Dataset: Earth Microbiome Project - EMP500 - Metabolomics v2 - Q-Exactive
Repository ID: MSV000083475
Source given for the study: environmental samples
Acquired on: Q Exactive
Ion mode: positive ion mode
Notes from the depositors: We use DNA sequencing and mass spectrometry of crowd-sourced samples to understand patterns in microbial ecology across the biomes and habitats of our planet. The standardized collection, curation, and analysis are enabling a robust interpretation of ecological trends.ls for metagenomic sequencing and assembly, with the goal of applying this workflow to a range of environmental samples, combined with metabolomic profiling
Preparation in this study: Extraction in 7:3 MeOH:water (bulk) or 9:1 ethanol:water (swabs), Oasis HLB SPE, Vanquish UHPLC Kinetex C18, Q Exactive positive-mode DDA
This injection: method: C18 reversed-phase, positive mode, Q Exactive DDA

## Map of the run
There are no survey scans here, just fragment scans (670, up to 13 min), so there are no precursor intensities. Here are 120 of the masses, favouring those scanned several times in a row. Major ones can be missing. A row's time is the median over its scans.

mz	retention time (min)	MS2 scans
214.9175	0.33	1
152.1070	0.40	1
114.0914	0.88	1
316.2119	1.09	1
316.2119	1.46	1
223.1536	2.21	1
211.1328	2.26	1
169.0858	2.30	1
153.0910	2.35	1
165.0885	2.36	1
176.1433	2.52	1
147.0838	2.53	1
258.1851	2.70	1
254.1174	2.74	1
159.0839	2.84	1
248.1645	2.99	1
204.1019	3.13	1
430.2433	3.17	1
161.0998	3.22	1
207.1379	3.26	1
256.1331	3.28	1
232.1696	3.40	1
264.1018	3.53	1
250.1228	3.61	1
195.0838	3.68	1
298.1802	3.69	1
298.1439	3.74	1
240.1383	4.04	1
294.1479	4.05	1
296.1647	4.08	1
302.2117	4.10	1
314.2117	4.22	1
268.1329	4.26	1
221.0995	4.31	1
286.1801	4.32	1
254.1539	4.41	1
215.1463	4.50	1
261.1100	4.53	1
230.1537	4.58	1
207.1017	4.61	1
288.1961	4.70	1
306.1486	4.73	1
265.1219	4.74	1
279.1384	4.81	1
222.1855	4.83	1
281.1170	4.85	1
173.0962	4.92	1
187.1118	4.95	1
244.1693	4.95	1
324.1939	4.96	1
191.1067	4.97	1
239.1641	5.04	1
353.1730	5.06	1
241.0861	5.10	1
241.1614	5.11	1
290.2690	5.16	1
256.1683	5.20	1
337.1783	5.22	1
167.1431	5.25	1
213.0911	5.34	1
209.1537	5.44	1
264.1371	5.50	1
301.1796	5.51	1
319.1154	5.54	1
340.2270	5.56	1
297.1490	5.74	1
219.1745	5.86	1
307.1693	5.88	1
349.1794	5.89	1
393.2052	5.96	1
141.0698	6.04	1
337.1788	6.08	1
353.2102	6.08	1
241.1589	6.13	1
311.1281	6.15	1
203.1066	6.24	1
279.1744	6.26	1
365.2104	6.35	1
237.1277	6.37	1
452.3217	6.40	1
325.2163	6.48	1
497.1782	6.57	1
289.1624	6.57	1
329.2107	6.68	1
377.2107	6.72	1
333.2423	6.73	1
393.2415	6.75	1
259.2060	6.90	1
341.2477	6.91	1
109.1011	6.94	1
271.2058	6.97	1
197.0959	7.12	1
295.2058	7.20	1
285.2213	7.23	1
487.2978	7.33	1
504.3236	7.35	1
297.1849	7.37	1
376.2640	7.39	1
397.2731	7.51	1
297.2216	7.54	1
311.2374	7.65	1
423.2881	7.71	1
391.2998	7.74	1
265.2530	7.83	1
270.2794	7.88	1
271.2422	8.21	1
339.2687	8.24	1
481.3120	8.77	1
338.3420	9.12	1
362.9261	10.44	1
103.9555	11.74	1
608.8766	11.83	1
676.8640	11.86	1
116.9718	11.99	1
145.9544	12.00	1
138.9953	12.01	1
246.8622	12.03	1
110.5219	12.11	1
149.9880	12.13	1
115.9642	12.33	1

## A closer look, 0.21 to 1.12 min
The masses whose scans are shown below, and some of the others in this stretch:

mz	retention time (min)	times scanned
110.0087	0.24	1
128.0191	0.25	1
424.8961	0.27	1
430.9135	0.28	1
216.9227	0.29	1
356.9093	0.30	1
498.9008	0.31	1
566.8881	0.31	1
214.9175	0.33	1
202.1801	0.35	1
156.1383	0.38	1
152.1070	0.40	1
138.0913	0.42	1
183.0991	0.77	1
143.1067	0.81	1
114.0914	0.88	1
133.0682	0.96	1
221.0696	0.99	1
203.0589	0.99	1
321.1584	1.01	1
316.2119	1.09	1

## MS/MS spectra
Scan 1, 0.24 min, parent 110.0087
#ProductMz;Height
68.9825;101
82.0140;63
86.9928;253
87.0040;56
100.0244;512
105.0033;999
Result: Reads as magnesium adduct ion (MgC3H4NO2+).

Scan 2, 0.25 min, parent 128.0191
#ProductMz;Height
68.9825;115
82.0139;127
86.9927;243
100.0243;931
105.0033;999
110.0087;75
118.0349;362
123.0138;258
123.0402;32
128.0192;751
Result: Reads as magnesium adduct ion (MgC3H6NO3+).

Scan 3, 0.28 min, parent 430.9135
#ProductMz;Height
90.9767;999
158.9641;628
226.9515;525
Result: Reads as salt cluster ion.

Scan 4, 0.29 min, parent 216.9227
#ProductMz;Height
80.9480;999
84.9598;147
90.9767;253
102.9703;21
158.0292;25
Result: Reads as inorganic or metal-containing ion.

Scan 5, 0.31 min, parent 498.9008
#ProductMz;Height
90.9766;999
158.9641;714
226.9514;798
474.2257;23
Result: Reads as salt cluster ion.

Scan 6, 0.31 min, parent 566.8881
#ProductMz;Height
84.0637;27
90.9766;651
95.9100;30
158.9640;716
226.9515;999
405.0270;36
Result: Reads as salt cluster ion.

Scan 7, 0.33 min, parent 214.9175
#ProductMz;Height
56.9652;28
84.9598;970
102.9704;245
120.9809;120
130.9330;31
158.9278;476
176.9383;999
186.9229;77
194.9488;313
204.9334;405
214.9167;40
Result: Reads as inorganic or metal-containing ion.

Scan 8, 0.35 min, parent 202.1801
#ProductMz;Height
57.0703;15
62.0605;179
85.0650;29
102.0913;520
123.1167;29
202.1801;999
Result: Level 2: 4-Hydroxy-1-(2-hydroxyethyl)-2,2,6,6-tetramethylpiperidine | C11H23NO2 | [M+H]+ | CC1(C)CC(O)CC(C)(C)N1CCO.
Peak assignments: 62.0605 = C2H8NO+; 85.0650 = C5H9O+; 102.0913 = C5H12NO+; 123.1167 = C9H15+; 202.1801 = precursor

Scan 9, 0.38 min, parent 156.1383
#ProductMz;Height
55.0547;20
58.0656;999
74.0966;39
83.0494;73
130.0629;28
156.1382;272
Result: [M+H]+ of C9H17NO, probably Triacetonamine, CC1(C)CC(=O)CC(C)(C)N1.
Candidates for C9H17NO [M+H]+, with the chance of each: Triacetonamine, CC1(C)CC(=O)CC(C)(C)N1, p=85%; none of these, p=15%
Peak assignments: 58.0656 = C3H8N+ (C6H10O lost); 83.0494 = C5H7O+ (C4H11N lost); 156.1382 = precursor

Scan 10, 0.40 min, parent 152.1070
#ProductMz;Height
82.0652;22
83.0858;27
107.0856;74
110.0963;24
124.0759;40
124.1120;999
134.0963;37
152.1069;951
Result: Ion formula C9H14NO+; adduct and structure open.
Peak assignments: 107.0856 = C8H11+ (CH3NO lost); 124.0759 = C7H10NO+ (C2H4 lost); 124.1120 = C8H14N+ (CO lost); 152.1069 = precursor

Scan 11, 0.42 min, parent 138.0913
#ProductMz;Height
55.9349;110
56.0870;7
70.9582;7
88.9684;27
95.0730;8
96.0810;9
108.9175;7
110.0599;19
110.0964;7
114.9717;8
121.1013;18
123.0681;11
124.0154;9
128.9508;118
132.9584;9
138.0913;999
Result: Reads as inorganic or metal-containing ion.

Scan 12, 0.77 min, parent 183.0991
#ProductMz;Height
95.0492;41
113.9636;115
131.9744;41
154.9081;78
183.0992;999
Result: Reads as inorganic or metal-containing ion. This scan alone may not settle the call.

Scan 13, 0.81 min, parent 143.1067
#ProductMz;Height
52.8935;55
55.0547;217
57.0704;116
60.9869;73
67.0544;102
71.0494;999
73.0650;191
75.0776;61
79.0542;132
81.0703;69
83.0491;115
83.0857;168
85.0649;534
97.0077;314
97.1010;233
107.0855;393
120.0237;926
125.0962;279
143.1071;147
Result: Ion formula C8H15O2+; adduct and structure open.
Peak assignments: 55.0547 = C4H7+ (C4H8O2 lost); 57.0704 = C4H9+ (C4H6O2 lost); 67.0544 = C5H7+ (C3H8O2 lost); 71.0494 = C4H7O+ (C4H8O lost); 73.0650 = C4H9O+ (C4H6O lost); 79.0542 = C6H7+; 81.0703 = C6H9+ (C2H6O2 lost); 83.0491 = C5H7O+ (C3H8O lost); 83.0857 = C6H11+ (C2H4O2 lost); 85.0649 = C5H9O+ (C3H6O lost); 97.1010 = C7H13+ (CH2O2 lost); 107.0855 = C8H11+ (2 H2O lost); 125.0962 = C8H13O+ (H2O lost); 143.1071 = precursor

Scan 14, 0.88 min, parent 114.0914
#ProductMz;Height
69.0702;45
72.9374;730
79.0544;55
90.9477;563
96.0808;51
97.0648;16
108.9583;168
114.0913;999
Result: Best ion formula, uncertain: C6H12NO+. Some main peaks are unassigned, so the spectrum may be mixed.

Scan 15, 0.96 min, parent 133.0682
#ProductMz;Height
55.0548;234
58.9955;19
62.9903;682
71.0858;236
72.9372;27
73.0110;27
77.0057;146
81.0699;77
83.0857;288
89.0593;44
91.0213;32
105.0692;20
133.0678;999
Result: Tentative formulas, best first: C6H13OS+ 0.88. Under C6H13OS+: assigned product ions: 91.0213 C3H7OS+, 83.0857 C6H11+, 81.0699 C6H9+, 77.0057 C2H5OS+, 73.0110 C3H5S+, 71.0858 C5H11+, 62.9903 CH3OS+, 55.0548 C4H7+. Losses from the precursor: C4H8 to 77.0057.

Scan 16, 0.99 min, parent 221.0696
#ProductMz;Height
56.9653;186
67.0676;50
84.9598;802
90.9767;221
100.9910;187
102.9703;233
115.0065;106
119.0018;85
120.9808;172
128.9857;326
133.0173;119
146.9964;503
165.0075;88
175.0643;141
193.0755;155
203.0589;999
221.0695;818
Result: Reads as calcium adduct ion (CaC7H17O5+).

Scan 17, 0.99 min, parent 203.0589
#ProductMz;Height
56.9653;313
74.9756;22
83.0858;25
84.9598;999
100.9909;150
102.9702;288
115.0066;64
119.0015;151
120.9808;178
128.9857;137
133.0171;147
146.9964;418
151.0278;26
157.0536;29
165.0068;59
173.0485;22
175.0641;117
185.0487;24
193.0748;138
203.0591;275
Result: Reads as calcium adduct ion (CaC7H15O4+).

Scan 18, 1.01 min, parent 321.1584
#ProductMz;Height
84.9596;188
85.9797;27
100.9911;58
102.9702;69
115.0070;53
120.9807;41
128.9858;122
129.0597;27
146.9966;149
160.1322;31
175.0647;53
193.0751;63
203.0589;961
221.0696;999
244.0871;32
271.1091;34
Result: Reads as calcium adduct ion (CaC13H29O6+).

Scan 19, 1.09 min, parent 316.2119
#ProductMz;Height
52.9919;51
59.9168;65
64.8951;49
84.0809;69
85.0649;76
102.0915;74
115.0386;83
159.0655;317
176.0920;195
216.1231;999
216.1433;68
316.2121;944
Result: [M+H]+ of C16H29NO5; best candidate, uncertain: COC(=O)CCC(=O)OCCN1C(C)(C)CC(O)CC1(C)C.
Candidates for C16H29NO5 [M+H]+, with the chance of each: COC(=O)CCC(=O)OCCN1C(C)(C)CC(O)CC1(C)C, p=64%; C=C(CC(=O)OC)OOCCN1C(C)(C)CC(O)CC1(C)C, p=6%; COC(=O)CCC(=O)OCCN1C(C)(C)CCC(O)C1(C)C, p=3%; none of these, p=27%
Peak assignments: 84.0809 = C5H10N+; 85.0649 = C5H9O+; 102.0915 = C5H12NO+; 115.0386 = C5H7O3+; 159.0655 = C7H11O4+; 176.0920 = C7H14NO4+; 216.1231 = C10H18NO4+; 316.2121 = precursor

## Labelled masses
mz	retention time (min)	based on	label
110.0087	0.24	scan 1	probably a magnesium adduct ion
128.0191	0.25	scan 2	probably a magnesium adduct ion
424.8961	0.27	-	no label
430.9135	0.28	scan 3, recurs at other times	probably a salt cluster ion (perhaps background, or a peak's tail)
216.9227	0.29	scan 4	probably an inorganic or metal-containing ion
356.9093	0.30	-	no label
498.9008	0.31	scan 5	probably a salt cluster ion
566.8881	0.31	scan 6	probably a salt cluster ion
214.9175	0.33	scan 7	probably an inorganic or metal-containing ion
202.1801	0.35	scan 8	putatively 4-Hydroxy-1-(2-hydroxyethyl)-2,2,6,6-tetramethylpiperidine, C11H23NO2 [M+H]+, usually a lab contaminant
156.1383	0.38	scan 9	likely Triacetonamine, C9H17NO [M+H]+, usually a lab contaminant
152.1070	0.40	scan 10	C9H14NO+
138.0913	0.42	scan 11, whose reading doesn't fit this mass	no label
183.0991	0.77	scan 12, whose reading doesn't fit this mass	no label
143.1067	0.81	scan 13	C8H15O2+
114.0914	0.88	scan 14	tentatively C6H12NO+ (the spectrum may be mixed)
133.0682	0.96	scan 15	no label
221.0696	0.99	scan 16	probably a calcium adduct ion
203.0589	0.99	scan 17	probably a calcium adduct ion
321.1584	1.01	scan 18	probably a calcium adduct ion
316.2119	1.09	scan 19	tentatively COC(=O)CCC(=O)OCCN1C(C)(C)CC(O)CC1(C)C, C16H29NO5 [M+H]+, usually a lab contaminant